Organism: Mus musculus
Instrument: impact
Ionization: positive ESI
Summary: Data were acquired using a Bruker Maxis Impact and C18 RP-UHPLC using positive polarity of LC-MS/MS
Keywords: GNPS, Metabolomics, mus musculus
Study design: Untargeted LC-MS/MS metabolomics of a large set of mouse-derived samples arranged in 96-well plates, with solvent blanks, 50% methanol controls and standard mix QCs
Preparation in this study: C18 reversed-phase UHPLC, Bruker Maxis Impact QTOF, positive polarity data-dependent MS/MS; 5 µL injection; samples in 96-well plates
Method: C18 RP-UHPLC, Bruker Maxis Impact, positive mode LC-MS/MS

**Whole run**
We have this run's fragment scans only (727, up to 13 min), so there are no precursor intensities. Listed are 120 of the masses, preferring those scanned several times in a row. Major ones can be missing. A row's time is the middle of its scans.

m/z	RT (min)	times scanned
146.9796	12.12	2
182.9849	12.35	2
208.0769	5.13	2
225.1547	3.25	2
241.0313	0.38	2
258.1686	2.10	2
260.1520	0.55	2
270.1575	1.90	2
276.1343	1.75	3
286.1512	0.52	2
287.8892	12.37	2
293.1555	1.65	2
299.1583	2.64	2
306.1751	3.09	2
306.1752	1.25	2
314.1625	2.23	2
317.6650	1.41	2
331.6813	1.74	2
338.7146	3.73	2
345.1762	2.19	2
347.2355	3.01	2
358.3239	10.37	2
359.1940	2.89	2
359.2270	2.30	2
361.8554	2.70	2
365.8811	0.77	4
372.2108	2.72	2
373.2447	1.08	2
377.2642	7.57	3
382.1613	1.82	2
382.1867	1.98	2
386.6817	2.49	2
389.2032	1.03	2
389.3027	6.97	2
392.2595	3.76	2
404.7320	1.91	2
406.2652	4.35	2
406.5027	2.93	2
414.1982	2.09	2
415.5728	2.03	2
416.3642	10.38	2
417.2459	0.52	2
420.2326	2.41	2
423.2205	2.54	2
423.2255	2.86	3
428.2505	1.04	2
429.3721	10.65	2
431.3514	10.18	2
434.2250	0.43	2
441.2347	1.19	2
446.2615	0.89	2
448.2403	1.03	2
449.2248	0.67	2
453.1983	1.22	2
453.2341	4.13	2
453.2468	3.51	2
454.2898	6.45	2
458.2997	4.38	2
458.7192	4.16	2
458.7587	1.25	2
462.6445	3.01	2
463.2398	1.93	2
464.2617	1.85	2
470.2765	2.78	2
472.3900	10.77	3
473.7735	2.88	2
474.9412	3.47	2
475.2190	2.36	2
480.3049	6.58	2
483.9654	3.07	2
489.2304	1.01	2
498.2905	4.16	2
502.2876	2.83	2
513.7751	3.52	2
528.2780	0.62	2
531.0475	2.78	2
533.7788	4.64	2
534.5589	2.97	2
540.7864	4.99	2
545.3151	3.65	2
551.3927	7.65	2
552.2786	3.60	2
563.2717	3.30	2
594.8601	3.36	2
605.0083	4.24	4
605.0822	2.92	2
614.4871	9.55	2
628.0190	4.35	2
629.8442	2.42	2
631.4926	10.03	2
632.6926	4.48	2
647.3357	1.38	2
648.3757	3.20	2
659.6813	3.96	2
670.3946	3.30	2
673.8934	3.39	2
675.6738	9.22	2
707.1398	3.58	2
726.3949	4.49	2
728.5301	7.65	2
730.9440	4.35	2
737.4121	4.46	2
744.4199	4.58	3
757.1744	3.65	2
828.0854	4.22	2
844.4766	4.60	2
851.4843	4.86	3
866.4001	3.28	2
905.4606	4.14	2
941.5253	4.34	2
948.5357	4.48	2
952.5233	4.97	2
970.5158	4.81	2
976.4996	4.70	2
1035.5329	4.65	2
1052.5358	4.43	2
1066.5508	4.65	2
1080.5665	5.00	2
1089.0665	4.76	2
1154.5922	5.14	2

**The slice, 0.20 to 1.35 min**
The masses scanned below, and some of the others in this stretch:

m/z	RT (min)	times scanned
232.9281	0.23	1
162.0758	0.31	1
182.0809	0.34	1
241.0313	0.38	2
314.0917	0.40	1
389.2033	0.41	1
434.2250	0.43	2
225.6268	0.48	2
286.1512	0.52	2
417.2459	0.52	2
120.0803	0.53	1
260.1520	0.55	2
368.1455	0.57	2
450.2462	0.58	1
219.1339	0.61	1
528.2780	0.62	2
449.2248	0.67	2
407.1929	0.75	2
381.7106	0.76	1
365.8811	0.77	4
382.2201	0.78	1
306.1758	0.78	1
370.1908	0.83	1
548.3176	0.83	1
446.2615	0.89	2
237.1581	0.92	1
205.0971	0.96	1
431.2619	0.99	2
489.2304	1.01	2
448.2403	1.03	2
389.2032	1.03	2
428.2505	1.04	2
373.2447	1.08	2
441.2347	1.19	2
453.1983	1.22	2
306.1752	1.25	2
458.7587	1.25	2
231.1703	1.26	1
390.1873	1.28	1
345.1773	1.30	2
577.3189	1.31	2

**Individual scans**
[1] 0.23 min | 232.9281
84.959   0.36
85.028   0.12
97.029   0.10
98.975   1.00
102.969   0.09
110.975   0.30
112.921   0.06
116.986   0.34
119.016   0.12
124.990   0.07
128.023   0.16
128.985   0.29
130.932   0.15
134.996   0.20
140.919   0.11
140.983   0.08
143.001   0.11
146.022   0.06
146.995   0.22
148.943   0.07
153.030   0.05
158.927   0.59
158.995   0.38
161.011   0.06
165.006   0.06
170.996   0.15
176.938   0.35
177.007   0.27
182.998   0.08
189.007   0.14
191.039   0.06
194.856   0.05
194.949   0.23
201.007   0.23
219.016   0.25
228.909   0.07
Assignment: Reads as inorganic or metal-containing ion. This scan alone may not settle the call.

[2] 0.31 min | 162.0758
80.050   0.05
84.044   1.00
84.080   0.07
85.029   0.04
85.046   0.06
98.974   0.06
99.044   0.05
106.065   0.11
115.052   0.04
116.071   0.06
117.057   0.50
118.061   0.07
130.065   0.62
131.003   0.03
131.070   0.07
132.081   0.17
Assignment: Composition C6H12NO4+; not identified further. This scan alone may not settle the call. Some main peaks are unassigned, so the spectrum may be mixed.

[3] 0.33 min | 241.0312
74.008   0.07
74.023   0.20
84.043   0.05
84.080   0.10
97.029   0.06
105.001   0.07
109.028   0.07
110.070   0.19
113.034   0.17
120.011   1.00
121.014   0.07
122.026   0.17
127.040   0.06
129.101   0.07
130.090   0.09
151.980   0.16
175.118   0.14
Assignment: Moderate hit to Cystine, NC(CSSCC(N)C(=O)O)C(=O)O; C6H12N2O4S2 as [M+H]+. The formula is firmer than the structure. Belongs to Carboxylic acids and derivatives.
Assigned peaks:
122.026 C3H8NO2S+
120.011 C3H6NO2S+
74.023 C2H4NO2+

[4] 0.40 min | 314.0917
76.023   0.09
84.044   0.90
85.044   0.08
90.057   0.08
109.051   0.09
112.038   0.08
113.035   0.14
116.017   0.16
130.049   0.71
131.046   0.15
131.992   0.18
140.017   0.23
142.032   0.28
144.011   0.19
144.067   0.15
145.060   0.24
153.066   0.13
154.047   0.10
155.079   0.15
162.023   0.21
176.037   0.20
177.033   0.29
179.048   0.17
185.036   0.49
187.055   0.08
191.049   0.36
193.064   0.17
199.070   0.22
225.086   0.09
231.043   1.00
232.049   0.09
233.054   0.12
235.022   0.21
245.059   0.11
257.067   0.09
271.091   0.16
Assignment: Small ions: 112.038 C5H6NO2+, 84.044 C4H6NO+. Often a marker: 84.044 (glutamate or glutamine fragment); isomers are possible.

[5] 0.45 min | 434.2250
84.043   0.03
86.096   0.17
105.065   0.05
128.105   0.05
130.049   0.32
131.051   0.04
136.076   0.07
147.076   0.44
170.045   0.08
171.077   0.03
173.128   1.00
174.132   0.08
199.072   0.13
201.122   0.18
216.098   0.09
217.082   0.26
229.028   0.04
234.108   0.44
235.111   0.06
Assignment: Ion C17H32N5O8+, likely [M+H]+ of C17H31N5O8; structure open. Likely class: Polypeptides.
Ranked candidates for C17H31N5O8 [M+H]+:
CCC(C)C(NC(=O)C(N)CO)C(=O)NC(CO)C(=O)NC(CCC(N)=O)C(=O)O (in silico): 0.08
CC(C)CC(NC(=O)C(N)CO)C(=O)NC(CO)C(=O)NC(CCC(N)=O)C(=O)O (in silico): 0.07
other: 0.85
Assigned peaks:
201.122 C9H17N2O3+
173.128 C8H17N2O2+
147.076 C5H11N2O3+
130.049 C5H8NO3+
128.105 C7H14NO+
105.065 C3H9N2O2+
86.096 C5H12N+

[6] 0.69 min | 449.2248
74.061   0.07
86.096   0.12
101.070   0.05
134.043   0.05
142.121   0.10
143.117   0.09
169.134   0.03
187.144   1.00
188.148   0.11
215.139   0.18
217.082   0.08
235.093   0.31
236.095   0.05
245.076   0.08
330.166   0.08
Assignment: Ion C18H33N4O9+, likely [M+H]+ of C18H32N4O9; structure open. Likely class: Polypeptides.
Ranked candidates for C18H32N4O9 [M+H]+:
CC(C)CC(NC(=O)C(N)C(C)O)C(=O)NC(C(=O)NC(CC(=O)O)C(=O)O)C(C)O (in silico): 0.11
CCC(C)C(NC(=O)C(N)C(C)O)C(=O)NC(C(=O)NC(CC(=O)O)C(=O)O)C(C)O (in silico): 0.07
other: 0.82
Assigned peaks:
245.076 C9H13N2O6+
217.082 C8H13N2O5+
215.139 C10H19N2O3+
187.144 C9H19N2O2+
143.117 C7H15N2O+
142.121 C8H16NO+
134.043 C4H8NO4+
101.070 C4H9N2O+
86.096 C5H12N+
74.061 C3H8NO+

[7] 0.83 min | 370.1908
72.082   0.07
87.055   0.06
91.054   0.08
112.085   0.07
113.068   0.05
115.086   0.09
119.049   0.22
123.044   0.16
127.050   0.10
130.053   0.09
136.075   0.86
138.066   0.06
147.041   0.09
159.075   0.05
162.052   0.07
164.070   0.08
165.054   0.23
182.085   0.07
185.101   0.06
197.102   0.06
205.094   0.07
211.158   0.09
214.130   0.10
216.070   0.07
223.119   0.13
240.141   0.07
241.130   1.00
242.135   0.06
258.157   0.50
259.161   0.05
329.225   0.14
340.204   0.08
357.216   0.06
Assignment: Small ions: 115.086 C5H11N2O+, 91.054 C7H7+, 87.055 C3H7N2O+.

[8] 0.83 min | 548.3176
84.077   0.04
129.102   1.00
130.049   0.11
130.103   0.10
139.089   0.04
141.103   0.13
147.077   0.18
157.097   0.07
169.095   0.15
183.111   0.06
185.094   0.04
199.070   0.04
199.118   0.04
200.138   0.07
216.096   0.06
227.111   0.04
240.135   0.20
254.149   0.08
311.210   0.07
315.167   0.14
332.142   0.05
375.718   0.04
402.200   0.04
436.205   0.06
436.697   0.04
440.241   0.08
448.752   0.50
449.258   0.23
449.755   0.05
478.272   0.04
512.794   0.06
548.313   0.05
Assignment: Small ions: 130.049 C5H8NO3+.

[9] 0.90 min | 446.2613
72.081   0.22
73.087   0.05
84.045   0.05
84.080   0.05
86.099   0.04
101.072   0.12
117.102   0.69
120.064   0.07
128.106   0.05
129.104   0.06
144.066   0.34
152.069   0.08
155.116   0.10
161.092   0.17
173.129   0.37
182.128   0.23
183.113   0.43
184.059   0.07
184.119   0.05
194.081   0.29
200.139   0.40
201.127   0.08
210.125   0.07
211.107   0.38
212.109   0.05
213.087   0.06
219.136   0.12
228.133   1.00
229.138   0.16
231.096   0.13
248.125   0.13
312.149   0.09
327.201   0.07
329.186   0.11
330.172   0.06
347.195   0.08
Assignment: Ion C19H36N5O7+, likely [M+H]+ of C19H35N5O7; structure open.
Ranked candidates for C19H35N5O7 [M+H]+:
CC(C)C(N)C(=O)NC(CCC(N)=O)C(=O)NC(C(=O)NC(C(=O)O)C(C)O)C(C)C (in silico): 0.19
other: 0.81
Assigned peaks:
330.172 C13H24N5O5+
327.201 C15H27N4O4+
312.149 C9H22N5O7+
231.096 C9H15N2O5+
219.136 C14H19O2+
213.087 C9H13N2O4+
211.107 C10H15N2O3+
210.125 C15H16N+
201.127 C14H17O+
194.081 C10H12NO3+
183.113 C9H15N2O2+
161.092 C6H13N2O3+
155.116 C8H15N2O+
152.069 C8H10NO2+
144.066 C6H10NO3+
128.106 C7H14NO+
120.064 C4H10NO3+
117.102 C5H13N2O+
101.072 C4H9N2O+
84.080 C5H10N+
84.045 C4H6NO+
72.081 C4H10N+

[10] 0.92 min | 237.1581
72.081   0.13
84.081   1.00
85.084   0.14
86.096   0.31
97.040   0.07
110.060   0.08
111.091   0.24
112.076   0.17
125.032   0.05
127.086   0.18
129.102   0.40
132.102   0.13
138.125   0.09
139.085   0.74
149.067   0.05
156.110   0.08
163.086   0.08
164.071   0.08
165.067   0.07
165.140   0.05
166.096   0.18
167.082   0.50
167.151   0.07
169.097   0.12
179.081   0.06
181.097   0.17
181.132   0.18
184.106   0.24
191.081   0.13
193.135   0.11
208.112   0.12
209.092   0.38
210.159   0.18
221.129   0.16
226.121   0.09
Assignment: Tentative composition C13H21N2O2+.
Assigned peaks:
181.132 C10H17N2O+ (C3H4O lost)
181.097 C9H13N2O2+ (C4H8 lost)
179.081 C9H11N2O2+ (C4H10 lost)
169.097 C8H13N2O2+ (C5H8 lost)
167.082 C8H11N2O2+ (C5H10 lost)
163.086 C9H11N2O+ (C4H10O lost)
139.085 C7H11N2O+ (C6H10O lost)
127.086 C6H11N2O+
125.032 C5H5N2O2+
111.091 C6H11N2+
110.060 C6H8NO+
97.040 C4H5N2O+
86.096 C5H12N+
84.081 C5H10N+
72.081 C4H10N+

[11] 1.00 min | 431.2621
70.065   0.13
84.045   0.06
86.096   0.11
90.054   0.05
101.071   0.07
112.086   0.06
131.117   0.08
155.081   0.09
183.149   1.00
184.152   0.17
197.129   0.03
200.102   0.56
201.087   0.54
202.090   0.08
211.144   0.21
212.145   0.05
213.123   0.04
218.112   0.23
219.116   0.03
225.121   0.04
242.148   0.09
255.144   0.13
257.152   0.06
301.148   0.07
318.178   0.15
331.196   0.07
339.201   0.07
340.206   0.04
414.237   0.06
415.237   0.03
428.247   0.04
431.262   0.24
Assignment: Formula candidates: C23H35N4O4+, score 0.54. If right, neutral C23H34N4O4, [M+H]+. Assuming C23H35N4O4+: assigned product ions: 414.237 C23H32N3O4+, 331.196 C19H27N2O3+, 318.178 C17H24N3O3+, 257.152 C17H21O2+, 242.148 C11H20N3O3+, 218.112 C8H16N3O4+, 211.144 C11H19N2O2+, 183.149 C10H19N2O+, 155.081 C7H11N2O2+, 131.117 C6H15N2O+, 112.086 C5H10N3+, 101.071 C4H9N2O+, 90.054 C3H8NO2+, 86.096 C5H12N+, 84.045 C4H6NO+, 70.065 C4H8N+.

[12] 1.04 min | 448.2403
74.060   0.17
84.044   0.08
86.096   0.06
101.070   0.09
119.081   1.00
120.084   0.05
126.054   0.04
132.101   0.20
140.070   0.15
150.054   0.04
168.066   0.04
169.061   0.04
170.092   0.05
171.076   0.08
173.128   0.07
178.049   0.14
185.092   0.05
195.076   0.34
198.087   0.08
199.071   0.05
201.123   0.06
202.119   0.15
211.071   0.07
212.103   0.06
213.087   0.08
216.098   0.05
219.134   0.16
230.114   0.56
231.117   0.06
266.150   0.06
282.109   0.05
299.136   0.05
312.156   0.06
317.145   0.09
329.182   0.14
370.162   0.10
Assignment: Ion C18H34N5O8+, likely [M+H]+ of C18H33N5O8; structure open.
Ranked candidates for C18H33N5O8 [M+H]+:
CC(C)CC(NC(=O)C(CO)NC(=O)C(CCC(N)=O)NC(=O)C(N)C(C)O)C(=O)O (in silico): 0.15
CCC(C)C(NC(=O)C(CO)NC(=O)C(CCC(N)=O)NC(=O)C(N)C(C)O)C(=O)O (in silico): 0.05
other: 0.80
Assigned peaks:
299.136 C17H19N2O3+
211.071 C9H11N2O4+
201.123 C9H17N2O3+
195.076 C9H11N2O3+
185.092 C8H13N2O3+
178.049 C9H8NO3+
173.128 C8H17N2O2+
171.076 C7H11N2O3+
170.092 C7H12N3O2+
150.054 C8H8NO2+
140.070 C7H10NO2+
132.101 C6H14NO2+
126.054 C6H8NO2+
119.081 C4H11N2O2+
101.070 C4H9N2O+
86.096 C5H12N+
84.044 C4H6NO+
74.060 C3H8NO+

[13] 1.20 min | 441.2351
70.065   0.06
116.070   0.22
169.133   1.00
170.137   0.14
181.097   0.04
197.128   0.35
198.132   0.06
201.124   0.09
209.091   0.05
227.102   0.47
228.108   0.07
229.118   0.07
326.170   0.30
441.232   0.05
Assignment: Ion C20H33N4O7+, likely [M+H]+ of C20H32N4O7; structure open. Likely class: Polypeptides.
Ranked candidates for C20H32N4O7 [M+H]+:
CC(C)C(NC(=O)C1CCCN1)C(=O)NC(CCC(=O)O)C(=O)N1CCCC1C(=O)O (in silico): 0.22
other: 0.78
Assigned peaks:
441.232 precursor
326.170 C15H24N3O5+
229.118 C10H17N2O4+
209.091 C10H13N2O3+
197.128 C10H17N2O2+
169.133 C9H17N2O+
116.070 C5H10NO2+
70.065 C4H8N+

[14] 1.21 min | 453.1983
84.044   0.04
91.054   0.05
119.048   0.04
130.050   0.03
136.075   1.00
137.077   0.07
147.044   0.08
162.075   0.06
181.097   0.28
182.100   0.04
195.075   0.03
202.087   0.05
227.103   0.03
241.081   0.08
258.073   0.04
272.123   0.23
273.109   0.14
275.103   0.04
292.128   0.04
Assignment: Formula candidates: C17H33N4O8S+, score 0.27.

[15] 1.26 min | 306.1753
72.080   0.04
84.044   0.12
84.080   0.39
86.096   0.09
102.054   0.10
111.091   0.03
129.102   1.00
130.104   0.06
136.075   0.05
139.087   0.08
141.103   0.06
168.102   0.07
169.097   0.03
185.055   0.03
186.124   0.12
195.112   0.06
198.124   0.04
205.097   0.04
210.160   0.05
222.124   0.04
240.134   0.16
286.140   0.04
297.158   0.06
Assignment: Small ions: 139.087 C7H11N2O+, 102.054 C4H8NO2+, 86.096 C5H12N+, 84.080 C5H10N+, 84.044 C4H6NO+. Often a marker: 84.080 (lysine or pipecolate immonium); isomers are possible.

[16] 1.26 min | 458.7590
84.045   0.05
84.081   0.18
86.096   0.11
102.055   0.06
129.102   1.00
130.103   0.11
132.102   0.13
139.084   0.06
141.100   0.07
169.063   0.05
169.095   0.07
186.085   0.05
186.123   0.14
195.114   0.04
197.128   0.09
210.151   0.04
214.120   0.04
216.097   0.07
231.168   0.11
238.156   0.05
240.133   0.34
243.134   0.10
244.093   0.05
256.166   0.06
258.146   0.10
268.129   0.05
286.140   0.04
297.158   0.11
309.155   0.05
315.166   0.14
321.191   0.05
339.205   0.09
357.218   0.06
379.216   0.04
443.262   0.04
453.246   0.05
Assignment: Small ions: 132.102 C6H14NO2+, 102.055 C4H8NO2+, 86.096 C5H12N+, 84.081 C5H10N+. Often a marker: 84.081 (lysine or pipecolate immonium); isomers are possible.

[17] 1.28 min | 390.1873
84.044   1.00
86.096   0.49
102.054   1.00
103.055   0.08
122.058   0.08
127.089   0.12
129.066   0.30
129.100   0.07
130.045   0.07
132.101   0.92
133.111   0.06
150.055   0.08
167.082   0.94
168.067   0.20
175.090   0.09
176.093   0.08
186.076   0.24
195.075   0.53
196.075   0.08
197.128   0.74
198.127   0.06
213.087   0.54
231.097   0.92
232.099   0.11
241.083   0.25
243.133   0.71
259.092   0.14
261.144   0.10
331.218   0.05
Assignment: Tentatively Glu-Glu-Ile, CCC(C)C(NC(=O)C(CCC(=O)O)NC(=O)C(N)CCC(=O)O)C(=O)O or a related isomer (C16H27N3O8, [M+H]+).
Assigned peaks:
243.133 C11H19N2O4+
241.083 C15H13O3+
231.097 C9H15N2O5+
213.087 C9H13N2O4+
198.127 C14H16N+
197.128 C10H17N2O2+
195.075 C9H11N2O3+
150.055 C8H8NO2+
132.101 C6H14NO2+
129.066 C5H9N2O2+
122.058 C7H8NO+
102.054 C4H8NO2+
86.096 C5H12N+
84.044 C4H6NO+

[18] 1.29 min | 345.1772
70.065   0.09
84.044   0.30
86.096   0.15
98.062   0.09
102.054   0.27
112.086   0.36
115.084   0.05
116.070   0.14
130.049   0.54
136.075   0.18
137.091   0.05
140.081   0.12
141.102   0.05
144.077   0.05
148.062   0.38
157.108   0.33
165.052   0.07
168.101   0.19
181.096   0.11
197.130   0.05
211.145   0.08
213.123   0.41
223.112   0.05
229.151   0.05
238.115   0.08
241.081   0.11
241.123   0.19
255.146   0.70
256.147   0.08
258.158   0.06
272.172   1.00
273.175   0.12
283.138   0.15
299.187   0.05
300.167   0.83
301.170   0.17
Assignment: Small ions: 130.049 C5H8NO3+, 116.070 C5H10NO2+, 115.084 C5H11N2O+, 102.054 C4H8NO2+, 86.096 C5H12N+, 84.044 C4H6NO+, 70.065 C4H8N+. Often a marker: 86.096 (leucine or isoleucine immonium), 84.044 (glutamate or glutamine fragment); isomers are possible.

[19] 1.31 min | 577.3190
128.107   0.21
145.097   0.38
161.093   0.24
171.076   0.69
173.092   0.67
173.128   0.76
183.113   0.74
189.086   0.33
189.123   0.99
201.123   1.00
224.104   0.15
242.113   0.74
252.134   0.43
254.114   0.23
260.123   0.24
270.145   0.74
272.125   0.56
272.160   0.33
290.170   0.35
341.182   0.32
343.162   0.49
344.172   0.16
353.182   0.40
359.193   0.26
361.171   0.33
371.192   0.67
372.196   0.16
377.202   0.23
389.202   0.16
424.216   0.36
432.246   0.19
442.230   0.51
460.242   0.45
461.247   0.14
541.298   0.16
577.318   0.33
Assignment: [M+H]+ of C24H44N6O10; probably CC(NC(=O)C(NC(=O)C(CO)NC(=O)C(NC(=O)C(N)C(C)C)C(C)O)C(C)O)C(=O)NC(C(=O)O)C(C)C or a near isomer. Likely class: Carboxylic acids and derivatives.
Assigned peaks:
577.318 precursor
541.298 C24H41N6O8+ (2 H2O lost)
432.246 C23H34N3O5+
424.216 C18H34NO10+
377.202 C15H29N4O7+
361.171 C14H25N4O7+
359.193 C15H27N4O6+
344.172 C10H26N5O8+
272.125 C16H18NO3+
270.145 C17H20NO2+
260.123 C10H18N3O5+
224.104 C15H14NO+
201.123 C9H17N2O3+
189.123 C8H17N2O3+
183.113 C9H15N2O2+
173.128 C8H17N2O2+
173.092 C7H13N2O3+
145.097 C6H13N2O2+
128.107 C7H14NO+

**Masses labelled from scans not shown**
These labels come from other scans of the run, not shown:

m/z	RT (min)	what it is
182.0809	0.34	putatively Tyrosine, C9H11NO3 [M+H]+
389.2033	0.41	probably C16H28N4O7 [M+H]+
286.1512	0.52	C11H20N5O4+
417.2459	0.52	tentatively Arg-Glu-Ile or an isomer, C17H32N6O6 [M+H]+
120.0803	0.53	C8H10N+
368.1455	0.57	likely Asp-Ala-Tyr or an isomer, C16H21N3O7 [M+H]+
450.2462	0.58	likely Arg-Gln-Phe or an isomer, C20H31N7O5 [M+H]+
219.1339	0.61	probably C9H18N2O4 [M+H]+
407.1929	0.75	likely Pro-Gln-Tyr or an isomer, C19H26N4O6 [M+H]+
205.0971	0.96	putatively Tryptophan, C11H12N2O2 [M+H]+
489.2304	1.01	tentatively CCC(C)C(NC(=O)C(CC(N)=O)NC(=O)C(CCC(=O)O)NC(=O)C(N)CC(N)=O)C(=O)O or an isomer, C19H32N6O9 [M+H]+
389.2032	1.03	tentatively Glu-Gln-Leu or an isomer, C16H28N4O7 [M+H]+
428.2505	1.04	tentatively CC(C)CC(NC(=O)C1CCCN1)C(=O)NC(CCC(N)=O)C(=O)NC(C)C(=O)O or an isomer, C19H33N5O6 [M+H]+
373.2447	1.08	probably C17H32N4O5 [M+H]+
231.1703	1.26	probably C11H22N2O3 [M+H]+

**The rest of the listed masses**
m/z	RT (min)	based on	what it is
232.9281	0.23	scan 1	probably an inorganic or metal-containing ion
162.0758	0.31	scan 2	probably C6H12NO4+ (the spectrum may be mixed)
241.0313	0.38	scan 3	tentatively Cystine or an isomer, C6H12N2O4S2 [M+H]+
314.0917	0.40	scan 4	unlabelled
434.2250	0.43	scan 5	probably C17H31N5O8 [M+H]+
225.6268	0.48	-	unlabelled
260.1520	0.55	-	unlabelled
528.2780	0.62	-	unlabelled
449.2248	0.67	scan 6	probably C18H32N4O9 [M+H]+
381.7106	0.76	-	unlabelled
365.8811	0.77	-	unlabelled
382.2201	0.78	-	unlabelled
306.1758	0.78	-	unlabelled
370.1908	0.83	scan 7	unlabelled
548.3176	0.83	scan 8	unlabelled
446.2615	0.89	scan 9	probably C19H35N5O7 [M+H]+
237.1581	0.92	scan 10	tentatively C13H21N2O2+
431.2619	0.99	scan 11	unlabelled
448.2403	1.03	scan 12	probably C18H33N5O8 [M+H]+
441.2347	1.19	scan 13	probably C20H32N4O7 [M+H]+
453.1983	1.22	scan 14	unlabelled
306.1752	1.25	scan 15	unlabelled
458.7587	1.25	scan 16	unlabelled
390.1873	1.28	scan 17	tentatively Glu-Glu-Ile or an isomer, C16H27N3O8 [M+H]+
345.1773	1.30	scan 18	unlabelled
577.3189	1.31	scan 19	likely CC(NC(=O)C(NC(=O)C(CO)NC(=O)C(NC(=O)C(N)C(C)C)C(C)O)C(C)O)C(=O)NC(C(=O)O)C(C)C or an isomer, C24H44N6O10 [M+H]+